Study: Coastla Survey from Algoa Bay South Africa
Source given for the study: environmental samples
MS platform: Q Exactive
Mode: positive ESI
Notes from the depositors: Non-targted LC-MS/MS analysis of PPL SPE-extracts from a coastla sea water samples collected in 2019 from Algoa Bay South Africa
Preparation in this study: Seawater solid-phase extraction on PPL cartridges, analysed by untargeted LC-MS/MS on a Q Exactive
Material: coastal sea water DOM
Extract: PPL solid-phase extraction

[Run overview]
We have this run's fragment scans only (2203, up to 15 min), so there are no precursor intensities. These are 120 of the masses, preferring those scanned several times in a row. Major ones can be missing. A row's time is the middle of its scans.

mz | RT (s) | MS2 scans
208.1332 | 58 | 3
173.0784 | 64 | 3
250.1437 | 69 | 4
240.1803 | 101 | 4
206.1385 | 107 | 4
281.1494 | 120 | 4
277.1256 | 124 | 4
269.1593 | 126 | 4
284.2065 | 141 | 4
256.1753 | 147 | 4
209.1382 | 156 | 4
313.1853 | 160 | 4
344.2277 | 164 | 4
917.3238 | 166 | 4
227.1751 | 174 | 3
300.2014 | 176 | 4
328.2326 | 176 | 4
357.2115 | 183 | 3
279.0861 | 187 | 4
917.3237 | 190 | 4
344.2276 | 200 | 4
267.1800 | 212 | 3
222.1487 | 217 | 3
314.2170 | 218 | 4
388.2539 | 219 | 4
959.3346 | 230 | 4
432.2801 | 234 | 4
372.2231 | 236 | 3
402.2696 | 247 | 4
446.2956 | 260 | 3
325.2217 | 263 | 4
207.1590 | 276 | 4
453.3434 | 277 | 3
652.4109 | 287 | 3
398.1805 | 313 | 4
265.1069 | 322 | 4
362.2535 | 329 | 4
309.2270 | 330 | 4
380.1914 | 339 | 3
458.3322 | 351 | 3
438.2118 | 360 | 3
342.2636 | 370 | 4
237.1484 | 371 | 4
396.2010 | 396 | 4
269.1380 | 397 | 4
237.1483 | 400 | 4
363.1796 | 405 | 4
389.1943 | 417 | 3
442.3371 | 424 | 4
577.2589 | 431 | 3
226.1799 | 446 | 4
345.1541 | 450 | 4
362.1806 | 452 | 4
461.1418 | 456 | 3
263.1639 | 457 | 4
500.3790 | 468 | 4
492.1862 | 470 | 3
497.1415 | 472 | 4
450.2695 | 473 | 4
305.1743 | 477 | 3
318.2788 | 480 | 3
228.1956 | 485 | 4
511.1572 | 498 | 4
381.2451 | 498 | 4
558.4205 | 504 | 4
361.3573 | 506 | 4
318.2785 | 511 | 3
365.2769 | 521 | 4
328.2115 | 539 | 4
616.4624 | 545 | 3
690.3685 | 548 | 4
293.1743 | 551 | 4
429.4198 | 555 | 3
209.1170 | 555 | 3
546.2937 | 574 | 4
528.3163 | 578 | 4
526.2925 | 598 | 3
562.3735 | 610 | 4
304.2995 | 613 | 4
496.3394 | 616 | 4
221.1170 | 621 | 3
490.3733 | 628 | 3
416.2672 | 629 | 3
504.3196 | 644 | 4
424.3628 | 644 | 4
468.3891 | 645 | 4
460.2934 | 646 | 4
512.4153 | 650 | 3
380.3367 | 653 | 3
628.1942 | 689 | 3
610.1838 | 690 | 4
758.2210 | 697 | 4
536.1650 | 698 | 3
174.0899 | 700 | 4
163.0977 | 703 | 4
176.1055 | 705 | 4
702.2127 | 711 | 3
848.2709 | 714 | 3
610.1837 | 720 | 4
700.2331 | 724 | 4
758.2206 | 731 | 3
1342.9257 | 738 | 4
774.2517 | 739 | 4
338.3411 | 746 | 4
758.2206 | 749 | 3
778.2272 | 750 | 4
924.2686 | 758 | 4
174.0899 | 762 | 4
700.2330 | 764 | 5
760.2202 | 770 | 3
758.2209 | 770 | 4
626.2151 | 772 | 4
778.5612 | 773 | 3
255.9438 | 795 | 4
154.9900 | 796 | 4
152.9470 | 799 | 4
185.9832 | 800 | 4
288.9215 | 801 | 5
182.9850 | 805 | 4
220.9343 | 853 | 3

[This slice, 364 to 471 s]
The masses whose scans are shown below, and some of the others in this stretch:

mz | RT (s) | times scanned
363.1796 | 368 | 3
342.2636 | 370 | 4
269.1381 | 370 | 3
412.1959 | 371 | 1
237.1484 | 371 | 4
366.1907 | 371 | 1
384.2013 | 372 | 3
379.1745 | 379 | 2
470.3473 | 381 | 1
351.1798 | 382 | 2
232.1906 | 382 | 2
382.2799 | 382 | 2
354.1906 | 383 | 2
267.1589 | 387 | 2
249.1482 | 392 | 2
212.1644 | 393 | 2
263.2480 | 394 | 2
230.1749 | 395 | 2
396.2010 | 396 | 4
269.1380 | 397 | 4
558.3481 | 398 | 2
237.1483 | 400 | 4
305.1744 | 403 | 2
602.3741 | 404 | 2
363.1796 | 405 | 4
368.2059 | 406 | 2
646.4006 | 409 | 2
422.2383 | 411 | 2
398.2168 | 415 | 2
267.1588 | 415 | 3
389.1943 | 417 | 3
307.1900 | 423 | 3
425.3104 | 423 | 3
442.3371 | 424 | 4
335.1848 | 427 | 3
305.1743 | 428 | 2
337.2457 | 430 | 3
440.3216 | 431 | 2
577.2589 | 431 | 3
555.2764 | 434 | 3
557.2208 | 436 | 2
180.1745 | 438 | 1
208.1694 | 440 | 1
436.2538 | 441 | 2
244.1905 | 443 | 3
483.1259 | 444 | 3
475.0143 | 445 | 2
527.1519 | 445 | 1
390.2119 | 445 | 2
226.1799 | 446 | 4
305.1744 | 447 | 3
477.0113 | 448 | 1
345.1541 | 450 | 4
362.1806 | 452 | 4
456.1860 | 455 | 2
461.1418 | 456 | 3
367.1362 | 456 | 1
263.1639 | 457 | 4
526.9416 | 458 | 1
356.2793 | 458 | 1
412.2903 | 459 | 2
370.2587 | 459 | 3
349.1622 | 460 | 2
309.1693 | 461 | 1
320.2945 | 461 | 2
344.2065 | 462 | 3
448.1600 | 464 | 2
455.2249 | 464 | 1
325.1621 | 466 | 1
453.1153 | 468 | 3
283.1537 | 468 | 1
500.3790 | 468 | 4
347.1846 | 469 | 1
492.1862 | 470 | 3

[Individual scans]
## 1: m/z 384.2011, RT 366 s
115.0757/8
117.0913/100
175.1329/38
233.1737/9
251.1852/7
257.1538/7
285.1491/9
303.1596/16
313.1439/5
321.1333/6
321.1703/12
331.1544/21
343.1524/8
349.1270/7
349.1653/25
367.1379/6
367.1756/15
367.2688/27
Likely formula C19H26O7 ([M+NH4]+, ion C19H30NO7+).
Peaks: 115.0757 C6H11O2+; 117.0913 C6H13O2+; 175.1329 C9H19O3+; 257.1538 C17H21O2+; 285.1491 C18H21O3+; 303.1596 C18H23O4+; 313.1439 C19H21O4+; 321.1333 C17H21O6+; 321.1703 C18H25O5+ (loss of CH5NO2); 331.1544 C19H23O5+ (loss of 2 H2O + NH3); 349.1653 C19H25O6+ (loss of H2O + NH3); 367.1756 C19H27O7+ (loss of NH3)

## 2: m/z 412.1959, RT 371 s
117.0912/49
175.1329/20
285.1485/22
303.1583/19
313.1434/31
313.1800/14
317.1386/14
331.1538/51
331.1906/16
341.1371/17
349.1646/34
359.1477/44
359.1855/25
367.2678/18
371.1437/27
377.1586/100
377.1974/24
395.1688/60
Likely formula C20H26O8 ([M+NH4]+, ion C20H30NO8+).

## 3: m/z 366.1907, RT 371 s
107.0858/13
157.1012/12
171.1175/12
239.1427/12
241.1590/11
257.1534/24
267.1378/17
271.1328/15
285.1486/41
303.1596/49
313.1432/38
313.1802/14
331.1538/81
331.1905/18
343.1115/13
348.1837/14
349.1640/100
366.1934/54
Likely formula C19H24O6 ([M+NH4]+, ion C19H28NO6+).
Peaks: 107.0858 C8H11+; 157.1012 C12H13+; 171.1175 C13H15+ (loss of C6H13NO6); 239.1427 C17H19O+; 241.1590 C17H21O+ (loss of C2H7NO5); 257.1534 C17H21O2+ (loss of C2H7NO4); 267.1378 C18H19O2+; 271.1328 C17H19O3+; 285.1486 C18H21O3+; 303.1596 C18H23O4+ (loss of CH5NO2); 313.1432 C19H21O4+ (loss of 2 H2O + NH3); 331.1538 C19H23O5+ (loss of H2O + NH3); 366.1934 C19H28NO6+ precursor

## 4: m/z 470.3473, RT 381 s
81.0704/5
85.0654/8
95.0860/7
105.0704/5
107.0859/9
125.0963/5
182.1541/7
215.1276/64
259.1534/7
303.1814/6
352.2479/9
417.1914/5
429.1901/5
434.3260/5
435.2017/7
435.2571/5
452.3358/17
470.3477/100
[M+H]+ of C26H47NO6; a weak lead is CCCCC(O)C(O)C=CC=C(CCCCC1NC(C)CCCC1CC(=O)O)CC(O)CO or something close to it.
Peaks: 81.0704 C6H9+; 85.0654 C5H9O+; 95.0860 C7H11+; 105.0704 C8H9+; 107.0859 C8H11+; 125.0963 C8H13O+; 182.1541 C11H20NO+; 215.1276 C11H19O4+; 303.1814 C15H27O6+ (loss of C11H21N); 470.3477 C26H48NO6+ precursor
Structure candidates for C26H47NO6 [M+H]+, most likely first: CCCCC(O)C(O)C=CC=C(CCCCC1NC(C)CCCC1CC(=O)O)CC(O)CO, p=41%; not listed, p=59%

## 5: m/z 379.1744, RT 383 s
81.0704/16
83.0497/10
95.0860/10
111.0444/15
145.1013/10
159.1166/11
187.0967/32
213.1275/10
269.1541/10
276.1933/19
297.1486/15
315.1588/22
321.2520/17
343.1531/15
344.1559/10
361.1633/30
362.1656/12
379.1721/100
Mass differences fit CH2O2 + H2O to 315.1588. By mass alone: 145.1013 C11H13+, 111.0444 C6H7O2+, 95.0860 C7H11+, 83.0497 C5H7O+, 81.0704 C6H9+.

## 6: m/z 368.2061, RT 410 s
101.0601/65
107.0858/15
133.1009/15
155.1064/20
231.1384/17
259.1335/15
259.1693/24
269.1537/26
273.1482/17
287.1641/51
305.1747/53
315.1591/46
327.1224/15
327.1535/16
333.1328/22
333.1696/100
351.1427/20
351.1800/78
Likely formula C19H26O6 ([M+NH4]+, ion C19H30NO6+).
Peaks: 101.0601 C5H9O2+; 107.0858 C8H11+; 133.1009 C10H13+; 155.1064 C9H15O2+; 231.1384 C15H19O2+ (loss of C4H11NO4); 259.1335 C16H19O3+; 259.1693 C17H23O2+ (loss of C2H7NO4); 269.1537 C18H21O2+; 273.1482 C17H21O3+; 287.1641 C18H23O3+; 305.1747 C18H25O4+ (loss of CH5NO2); 315.1591 C19H23O4+ (loss of 2 H2O + NH3); 333.1696 C19H25O5+ (loss of H2O + NH3); 351.1800 C19H27O6+ (loss of NH3)

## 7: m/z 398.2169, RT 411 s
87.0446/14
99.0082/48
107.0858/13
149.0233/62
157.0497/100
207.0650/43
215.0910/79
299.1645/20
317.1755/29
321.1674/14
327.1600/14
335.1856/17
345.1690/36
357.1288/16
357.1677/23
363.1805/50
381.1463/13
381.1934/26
Likely formula C20H28O7 ([M+NH4]+, ion C20H32NO7+).
Peaks: 87.0446 C4H7O2+; 99.0082 C4H3O3+; 107.0858 C8H11+; 149.0233 C8H5O3+; 157.0497 C7H9O4+; 207.0650 C11H11O4+ (loss of C9H21NO3); 215.0910 C10H15O5+ (loss of C10H17NO2); 299.1645 C19H23O3+; 317.1755 C19H25O4+; 327.1600 C20H23O4+; 335.1856 C19H27O5+ (loss of CH5NO2); 363.1805 C20H27O6+ (loss of H2O + NH3)

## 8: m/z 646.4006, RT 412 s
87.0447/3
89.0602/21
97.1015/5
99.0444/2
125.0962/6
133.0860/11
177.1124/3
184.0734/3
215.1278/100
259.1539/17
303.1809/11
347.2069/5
Likely formula C29H56O14 ([M+NH4]+, ion C29H60NO14+).
Peaks: 89.0602 C4H9O2+; 97.1015 C7H13+; 125.0962 C8H13O+; 133.0860 C6H13O3+; 215.1278 C11H19O4+; 259.1539 C13H23O5+; 303.1809 C15H27O6+; 347.2069 C17H31O7+
Structure candidates for C29H56O14 [M+NH4]+, most likely first: O=C(O)CCCCCCCC(=O)OCCOCCOCCOCCOCCOCCOCCOCCOCCOCCO (in silico), p=16%; not listed, p=84%

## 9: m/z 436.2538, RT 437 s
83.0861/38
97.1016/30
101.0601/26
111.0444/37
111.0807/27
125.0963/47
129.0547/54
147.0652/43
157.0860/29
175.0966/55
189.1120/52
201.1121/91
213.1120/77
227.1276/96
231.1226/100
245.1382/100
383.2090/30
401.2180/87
Tentative composition C20H38NO9+.
Peaks: 83.0861 C6H11+; 97.1016 C7H13+; 101.0601 C5H9O2+; 111.0444 C6H7O2+; 111.0807 C7H11O+; 125.0963 C8H13O+; 129.0547 C6H9O3+; 147.0652 C6H11O4+; 157.0860 C8H13O3+; 175.0966 C8H15O4+; 189.1120 C9H17O4+; 201.1121 C10H17O4+; 213.1120 C11H17O4+; 227.1276 C12H19O4+; 231.1226 C11H19O5+; 245.1382 C12H21O5+ (loss of C8H17NO4); 401.2180 C20H33O8+ (loss of H2O + NH3)

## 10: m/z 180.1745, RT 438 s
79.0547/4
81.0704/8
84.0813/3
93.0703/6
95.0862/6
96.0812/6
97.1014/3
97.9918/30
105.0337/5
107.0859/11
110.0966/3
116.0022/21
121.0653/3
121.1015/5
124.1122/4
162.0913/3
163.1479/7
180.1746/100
Tentative composition C12H22N+. This scan alone may not settle the call.
Peaks: 79.0547 C6H7+ (loss of C6H15N); 81.0704 C6H9+ (loss of C6H13N); 84.0813 C5H10N+ (loss of C7H12); 93.0703 C7H9+ (loss of C5H13N); 95.0862 C7H11+ (loss of C5H11N); 96.0812 C6H10N+ (loss of C6H12); 97.1014 C7H13+ (loss of C5H9N); 107.0859 C8H11+ (loss of C4H11N); 110.0966 C7H12N+ (loss of C5H10); 121.1015 C9H13+ (loss of C3H9N); 124.1122 C8H14N+ (loss of C4H8); 163.1479 C12H19+ (loss of NH3); 180.1746 C12H22N+ precursor

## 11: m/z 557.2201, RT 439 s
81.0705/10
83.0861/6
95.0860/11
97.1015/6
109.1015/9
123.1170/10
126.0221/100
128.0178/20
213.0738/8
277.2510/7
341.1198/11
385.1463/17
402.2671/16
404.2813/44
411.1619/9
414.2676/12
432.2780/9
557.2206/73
The ion is C24H38NaO13+. This scan alone may not settle the call. Much of the strong signal is not assigned to this ion.

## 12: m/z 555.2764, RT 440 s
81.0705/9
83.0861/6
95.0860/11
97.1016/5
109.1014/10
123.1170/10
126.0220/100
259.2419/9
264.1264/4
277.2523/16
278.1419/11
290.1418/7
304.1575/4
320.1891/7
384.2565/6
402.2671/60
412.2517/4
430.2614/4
Likely formula C24H46N2O8S2 ([M+H]+, ion C24H47N2O8S2+).
Peaks: 81.0705 C6H9+; 83.0861 C6H11+; 95.0860 C7H11+; 97.1016 C7H13+; 109.1014 C8H13+; 123.1170 C9H15+; 126.0220 C2H8NO3S+; 259.2419 C19H31+; 277.2523 C19H33O+; 320.1891 C15H30NO4S+; 384.2565 C21H38NO3S+ (loss of C3H9NO5S); 402.2671 C21H40NO4S+ (loss of C3H7NO4S); 412.2517 C22H38NO4S+

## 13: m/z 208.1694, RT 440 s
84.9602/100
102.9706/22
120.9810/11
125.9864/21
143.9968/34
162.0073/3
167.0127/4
Tentative composition C13H22NO+. This ion alone may not settle the call. Much of the strong signal is not assigned to this ion.

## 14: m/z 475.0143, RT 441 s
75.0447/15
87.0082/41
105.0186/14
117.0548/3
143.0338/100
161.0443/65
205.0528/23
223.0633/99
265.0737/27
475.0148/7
Likely metal adduct ion.

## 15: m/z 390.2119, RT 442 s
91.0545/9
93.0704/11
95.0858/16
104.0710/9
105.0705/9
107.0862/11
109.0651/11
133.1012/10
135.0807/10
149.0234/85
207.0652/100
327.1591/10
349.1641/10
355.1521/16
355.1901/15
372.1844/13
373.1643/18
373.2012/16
Tentative composition C18H32NO8+. This ion alone may not settle the call.
Peaks: 91.0545 C7H7+; 93.0704 C7H9+; 95.0858 C7H11+; 104.0710 C4H10NO2+; 105.0705 C8H9+; 107.0862 C8H11+; 109.0651 C7H9O+; 133.1012 C10H13+; 135.0807 C9H11O+; 149.0234 C8H5O3+; 207.0652 C11H11O4+

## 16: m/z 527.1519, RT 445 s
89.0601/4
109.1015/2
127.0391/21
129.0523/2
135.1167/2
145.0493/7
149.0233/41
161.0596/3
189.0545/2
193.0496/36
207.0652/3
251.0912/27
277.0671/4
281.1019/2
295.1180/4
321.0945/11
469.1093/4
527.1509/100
By mass alone: 149.0233 C8H5O3+, 127.0391 C6H7O3+, 109.1015 C8H13+, 89.0601 C4H9O2+. Commonly read as 149.0233 (phthalate), though other structures fit.

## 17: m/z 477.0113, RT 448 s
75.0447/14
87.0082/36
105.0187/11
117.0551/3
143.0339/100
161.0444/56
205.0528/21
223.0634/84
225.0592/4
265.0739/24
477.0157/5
By mass alone: 143.0339 C6H7O4+, 105.0187 C3H5O4+, 87.0082 C3H3O3+, 75.0447 C3H7O2+. Tentative formulas, best first: C12H17N2O14S2+ 0.09.

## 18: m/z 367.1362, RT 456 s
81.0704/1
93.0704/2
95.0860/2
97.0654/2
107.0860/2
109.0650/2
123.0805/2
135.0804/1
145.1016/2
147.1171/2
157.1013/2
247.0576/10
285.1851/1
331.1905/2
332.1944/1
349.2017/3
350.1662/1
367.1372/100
Tentative composition C16H24NaO8+.
Peaks: 81.0704 C6H9+; 93.0704 C7H9+; 95.0860 C7H11+; 97.0654 C6H9O+; 107.0860 C8H11+; 109.0650 C7H9O+; 123.0805 C8H11O+; 135.0804 C9H11O+; 145.1016 C11H13+; 147.1171 C11H15+; 157.1013 C12H13+; 247.0576 C11H12NaO5+ (loss of C5H12O3); 367.1372 C16H24NaO8+ precursor

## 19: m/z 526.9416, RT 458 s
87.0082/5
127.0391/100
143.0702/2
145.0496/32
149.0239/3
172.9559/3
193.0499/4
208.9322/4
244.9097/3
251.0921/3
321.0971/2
By mass alone: 145.0496 C6H9O4+, 127.0391 C6H7O3+, 87.0082 C3H3O3+.

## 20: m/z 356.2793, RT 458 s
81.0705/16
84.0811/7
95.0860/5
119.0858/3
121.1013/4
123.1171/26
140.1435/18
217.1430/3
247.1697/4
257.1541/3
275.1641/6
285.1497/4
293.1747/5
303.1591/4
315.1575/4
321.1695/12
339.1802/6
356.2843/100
Tentative formulas, best first: C20H38NO4+ 0.58. If C20H38NO4+: fragments: 217.1430 C11H21O4+, 140.1435 C9H18N+, 123.1171 C9H15+, 121.1013 C9H13+, 119.0858 C9H11+, 95.0860 C7H11+, 84.0811 C5H10N+, 81.0705 C6H9+.

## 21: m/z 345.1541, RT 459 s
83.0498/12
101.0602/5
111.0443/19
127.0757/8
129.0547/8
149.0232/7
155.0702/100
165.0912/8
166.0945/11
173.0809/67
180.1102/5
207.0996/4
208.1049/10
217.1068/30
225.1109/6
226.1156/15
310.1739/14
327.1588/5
The ion at 173.0809 would be the monomer if this is a proton-bound dimer. By mass alone: 155.0702 C8H11O3+, 129.0547 C6H9O3+, 127.0757 C7H11O2+, 111.0443 C6H7O2+, 101.0602 C5H9O2+, 83.0498 C5H7O+.

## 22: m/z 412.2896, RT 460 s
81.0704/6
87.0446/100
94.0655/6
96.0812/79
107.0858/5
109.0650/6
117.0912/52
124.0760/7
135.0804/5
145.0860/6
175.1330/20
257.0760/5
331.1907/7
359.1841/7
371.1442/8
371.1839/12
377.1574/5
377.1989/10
Tentative composition C19H42NO8+. This scan alone may not settle the call.
Peaks: 81.0704 C6H9+; 87.0446 C4H7O2+; 107.0858 C8H11+; 109.0650 C7H9O+; 117.0912 C6H13O2+; 135.0804 C9H11O+; 145.0860 C7H13O3+; 175.1330 C9H19O3+

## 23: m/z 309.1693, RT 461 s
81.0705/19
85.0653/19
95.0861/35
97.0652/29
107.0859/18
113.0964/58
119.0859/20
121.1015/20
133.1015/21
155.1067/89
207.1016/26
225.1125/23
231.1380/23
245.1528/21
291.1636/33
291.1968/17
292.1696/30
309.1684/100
Tentative formulas, best first: C17H25O5+ 0.88. If right, neutral C17H24O5, [M+H]+. If C17H25O5+: fragments: 231.1380 C15H19O2+, 225.1125 C12H17O4+, 207.1016 C12H15O3+, 155.1067 C9H15O2+, 133.1015 C10H13+, 121.1015 C9H13+, 119.0859 C9H11+, 113.0964 C7H13O+, 107.0859 C8H11+, 97.0652 C6H9O+, 95.0861 C7H11+, 85.0653 C5H9O+, 81.0705 C6H9+. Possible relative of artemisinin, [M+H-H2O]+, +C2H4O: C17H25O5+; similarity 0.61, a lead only.

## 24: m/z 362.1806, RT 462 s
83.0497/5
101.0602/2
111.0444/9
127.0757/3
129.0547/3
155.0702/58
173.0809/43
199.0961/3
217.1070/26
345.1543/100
[M+NH4]+ of C16H24O8; best candidate, uncertain: 1,4,11,14-tetraoxacycloicosane-5,10,15,20-tetrone, O=C1CCCCC(=O)OCCOC(=O)CCCCC(=O)OCCO1. Likely class: Carboxylic acids and derivatives.
Peaks: 83.0497 C5H7O+; 111.0444 C6H7O2+; 155.0702 C8H11O3+; 173.0809 C8H13O4+ (loss of C8H15NO4); 217.1070 C10H17O5+ (loss of C6H11NO3); 345.1543 C16H25O8+ (loss of NH3)
Structure candidates for C16H24O8 [M+NH4]+, most likely first: 1,4,11,14-tetraoxacycloicosane-5,10,15,20-tetrone, O=C1CCCCC(=O)OCCOC(=O)CCCCC(=O)OCCO1, p=54%; 1,6,11,16-tetraoxacycloicosane-2,5,12,15-tetrone, O=C1CCC(=O)OCCCCOC(=O)CCC(=O)OCCCCO1, p=3%; not listed, p=43%

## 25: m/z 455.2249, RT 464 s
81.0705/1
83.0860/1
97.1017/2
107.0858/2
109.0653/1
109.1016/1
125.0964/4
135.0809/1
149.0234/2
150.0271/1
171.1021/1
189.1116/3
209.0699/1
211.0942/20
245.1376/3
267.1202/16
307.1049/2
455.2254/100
Tentative composition C21H36NaO9+.
Peaks: 81.0705 C6H9+; 83.0860 C6H11+; 97.1017 C7H13+; 107.0858 C8H11+; 109.0653 C7H9O+; 109.1016 C8H13+; 125.0964 C8H13O+; 135.0809 C9H11O+; 149.0234 C8H5O3+; 171.1021 C9H15O3+; 189.1116 C9H17O4+; 211.0942 C9H16NaO4+; 267.1202 C12H20NaO5+ (loss of C9H16O4); 455.2254 C21H36NaO9+ precursor

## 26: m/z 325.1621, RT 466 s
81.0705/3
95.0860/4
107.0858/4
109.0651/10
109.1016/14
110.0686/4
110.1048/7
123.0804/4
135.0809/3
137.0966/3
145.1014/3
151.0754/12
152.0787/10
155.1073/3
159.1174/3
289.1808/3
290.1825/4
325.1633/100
Tentative composition C15H26NaO6+. This ion alone may not settle the call.
Peaks: 81.0705 C6H9+; 95.0860 C7H11+; 107.0858 C8H11+; 109.0651 C7H9O+; 109.1016 C8H13+; 123.0804 C8H11O+; 135.0809 C9H11O+; 137.0966 C9H13O+ (loss of C6H13NaO5); 145.1014 C11H13+; 151.0754 C9H11O2+; 155.1073 C9H15O2+ (loss of C6H11NaO4); 159.1174 C12H15+; 325.1633 C15H26NaO6+ precursor

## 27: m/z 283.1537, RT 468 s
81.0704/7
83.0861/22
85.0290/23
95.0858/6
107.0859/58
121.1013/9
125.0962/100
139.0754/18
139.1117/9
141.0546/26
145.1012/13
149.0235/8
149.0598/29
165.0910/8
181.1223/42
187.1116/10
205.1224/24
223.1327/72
Likely formula C15H22O5 ([M+H]+, ion C15H23O5+).
Peaks: 81.0704 C6H9+; 83.0861 C6H11+; 85.0290 C4H5O2+ (loss of C11H18O3); 95.0858 C7H11+ (loss of C8H12O5); 107.0859 C8H11+ (loss of C7H12O5); 121.1013 C9H13+ (loss of C6H10O5); 125.0962 C8H13O+ (loss of C7H10O4); 139.0754 C8H11O2+ (loss of C7H12O3); 139.1117 C9H15O+ (loss of C6H8O4); 141.0546 C7H9O3+ (loss of C8H14O2); 145.1012 C11H13+ (loss of C4H10O5); 149.0235 C8H5O3+; 149.0598 C9H9O2+ (loss of C6H14O3); 165.0910 C10H13O2+ (loss of C5H10O3); 181.1223 C11H17O2+ (loss of C4H6O3); 187.1116 C13H15O+; 205.1224 C13H17O2+ (loss of C2H6O3); 223.1327 C13H19O3+ (loss of C2H4O2)

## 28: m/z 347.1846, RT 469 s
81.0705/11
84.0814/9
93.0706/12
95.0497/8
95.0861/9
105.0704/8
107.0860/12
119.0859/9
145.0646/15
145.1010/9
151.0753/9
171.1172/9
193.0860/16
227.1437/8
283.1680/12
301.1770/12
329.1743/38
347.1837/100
Mass differences fit H2O to 329.1743. By mass alone: 171.1172 C13H15+, 145.1010 C11H13+, 119.0859 C9H11+, 107.0860 C8H11+, 105.0704 C8H9+, 95.0861 C7H11+, 95.0497 C6H7O+, 84.0814 C5H10N+, 81.0705 C6H9+. Commonly read as 84.0814 (lysine or pipecolate immonium), though other structures fit.

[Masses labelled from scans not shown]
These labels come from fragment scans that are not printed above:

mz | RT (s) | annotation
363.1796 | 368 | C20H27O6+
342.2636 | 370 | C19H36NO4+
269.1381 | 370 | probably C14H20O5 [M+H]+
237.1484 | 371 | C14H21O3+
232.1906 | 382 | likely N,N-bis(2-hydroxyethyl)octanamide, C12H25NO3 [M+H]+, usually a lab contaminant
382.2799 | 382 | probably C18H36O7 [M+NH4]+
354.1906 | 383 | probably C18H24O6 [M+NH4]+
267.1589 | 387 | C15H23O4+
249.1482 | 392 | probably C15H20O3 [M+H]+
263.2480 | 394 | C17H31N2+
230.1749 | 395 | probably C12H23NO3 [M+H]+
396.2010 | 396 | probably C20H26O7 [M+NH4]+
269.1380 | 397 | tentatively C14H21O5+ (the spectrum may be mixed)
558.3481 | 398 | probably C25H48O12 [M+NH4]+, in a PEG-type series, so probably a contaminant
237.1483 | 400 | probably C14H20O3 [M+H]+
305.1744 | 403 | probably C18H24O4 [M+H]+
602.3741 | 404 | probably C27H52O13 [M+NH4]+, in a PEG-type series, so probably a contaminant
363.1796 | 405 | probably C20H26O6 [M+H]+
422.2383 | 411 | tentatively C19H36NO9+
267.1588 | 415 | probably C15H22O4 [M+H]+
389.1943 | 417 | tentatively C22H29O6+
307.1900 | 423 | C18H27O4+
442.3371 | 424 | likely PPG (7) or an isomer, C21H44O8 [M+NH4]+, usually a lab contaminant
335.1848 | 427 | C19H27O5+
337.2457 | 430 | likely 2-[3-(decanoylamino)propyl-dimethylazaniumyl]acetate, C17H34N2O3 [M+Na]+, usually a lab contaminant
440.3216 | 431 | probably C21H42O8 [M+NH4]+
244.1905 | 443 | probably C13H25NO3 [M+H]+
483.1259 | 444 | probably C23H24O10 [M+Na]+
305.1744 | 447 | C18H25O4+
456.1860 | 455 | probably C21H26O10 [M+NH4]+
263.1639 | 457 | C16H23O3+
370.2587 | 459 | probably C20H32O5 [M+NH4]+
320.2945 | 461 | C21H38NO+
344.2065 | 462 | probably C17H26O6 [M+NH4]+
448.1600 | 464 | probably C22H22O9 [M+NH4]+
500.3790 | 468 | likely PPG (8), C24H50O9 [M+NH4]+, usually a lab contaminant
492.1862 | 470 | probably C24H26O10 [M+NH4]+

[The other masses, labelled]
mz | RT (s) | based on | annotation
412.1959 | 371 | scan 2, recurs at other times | probably C20H26O8 [M+NH4]+ (perhaps background, or a peak's tail)
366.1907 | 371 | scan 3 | probably C19H24O6 [M+NH4]+
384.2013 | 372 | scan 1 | probably C19H26O7 [M+NH4]+
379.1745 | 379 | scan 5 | unassigned
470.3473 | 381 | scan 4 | tentatively CCCCC(O)C(O)C=CC=C(CCCCC1NC(C)CCCC1CC(=O)O)CC(O)CO or an isomer, C26H47NO6 [M+H]+
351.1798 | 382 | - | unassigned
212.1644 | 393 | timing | probably [M+H-H2O]+ of the molecule that gives 230.1749 (C12H23NO3)
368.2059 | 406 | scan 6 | probably C19H26O6 [M+NH4]+
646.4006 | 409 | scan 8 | probably C29H56O14 [M+NH4]+, in a PEG-type series, so probably a contaminant
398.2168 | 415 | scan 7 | probably C20H28O7 [M+NH4]+
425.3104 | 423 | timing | probably [M+H]+ of the molecule that gives 442.3371 (likely PPG (7) or an isomer), usually a lab contaminant
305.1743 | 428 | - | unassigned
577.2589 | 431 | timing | probably [M+Na]+ of the molecule that gives 555.2764 (C24H46N2O8S2)
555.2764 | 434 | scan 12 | probably C24H46N2O8S2 [M+H]+
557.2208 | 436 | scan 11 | probably C24H38NaO13+ (the spectrum may be mixed)
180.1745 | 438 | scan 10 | tentatively C12H22N+
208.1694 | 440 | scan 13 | tentatively C13H22NO+ (the spectrum may be mixed)
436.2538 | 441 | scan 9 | tentatively C20H38NO9+
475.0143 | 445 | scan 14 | probably a metal adduct ion
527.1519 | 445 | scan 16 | unassigned
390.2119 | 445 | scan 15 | tentatively C18H32NO8+
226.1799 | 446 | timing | probably [M+H-H2O]+ of the molecule that gives 244.1905 (C13H25NO3)
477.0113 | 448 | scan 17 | unassigned
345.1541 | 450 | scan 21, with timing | probably [M+H]+ of the molecule that gives 362.1806 (C16H24O8), usually a lab contaminant
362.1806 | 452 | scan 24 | tentatively 1,4,11,14-tetraoxacycloicosane-5,10,15,20-tetrone, C16H24O8 [M+NH4]+, usually a lab contaminant
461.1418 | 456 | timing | probably [M+Na]+ of the molecule that gives 456.1860 (C21H26O10)
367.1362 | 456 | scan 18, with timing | probably [M+Na]+ of the molecule that gives 362.1806 (C16H24O8), usually a lab contaminant
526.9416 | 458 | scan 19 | unassigned
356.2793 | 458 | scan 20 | unassigned
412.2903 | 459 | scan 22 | tentatively C19H42NO8+
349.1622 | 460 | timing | probably [M+Na]+ of the molecule that gives 344.2065 (C17H26O6)
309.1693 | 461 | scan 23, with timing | probably [M+H-H2O]+ of the molecule that gives 344.2065 (C17H26O6)
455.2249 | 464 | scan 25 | tentatively C21H36NaO9+
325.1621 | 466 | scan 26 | tentatively C15H26NaO6+
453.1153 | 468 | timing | probably [M+Na]+ of the molecule that gives 448.1600 (C22H22O9)
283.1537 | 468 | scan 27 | probably C15H22O5 [M+H]+
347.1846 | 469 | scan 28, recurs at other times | unassigned (perhaps background, or a peak's tail)

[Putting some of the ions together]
- At 395 s, 2 masses probably come from one molecule, C12H23NO3: 230.1749 [M+H]+ and 212.1644 [M+H-H2O]+.
- At 424 s, 2 masses probably come from one molecule, likely PPG (7) or an isomer (C21H44O8), usually a lab contaminant: 442.3371 [M+NH4]+ and 425.3104 [M+H]+.
- At 434 s, 2 masses probably come from one molecule, C24H46N2O8S2: 555.2764 [M+H]+ and 577.2589 [M+Na]+.
- At 443 s, 2 masses probably come from one molecule, C13H25NO3: 244.1905 [M+H]+ and 226.1799 [M+H-H2O]+.
- At 452 s, 3 masses probably come from one molecule, tentatively 1,4,11,14-tetraoxacycloicosane-5,10,15,20-tetrone (C16H24O8), usually a lab contaminant: 362.1806 [M+NH4]+, 345.1541 [M+H]+ and 367.1362 [M+Na]+.
- At 455 s, 2 masses probably come from one molecule, C21H26O10: 456.1860 [M+NH4]+ and 461.1418 [M+Na]+.
- At 462 s, 3 masses probably come from one molecule, C17H26O6: 344.2065 [M+NH4]+, 349.1622 [M+Na]+ and 309.1693 [M+H-H2O]+.
- At 464 s, 2 masses probably come from one molecule, C22H22O9: 448.1600 [M+NH4]+ and 453.1153 [M+Na]+.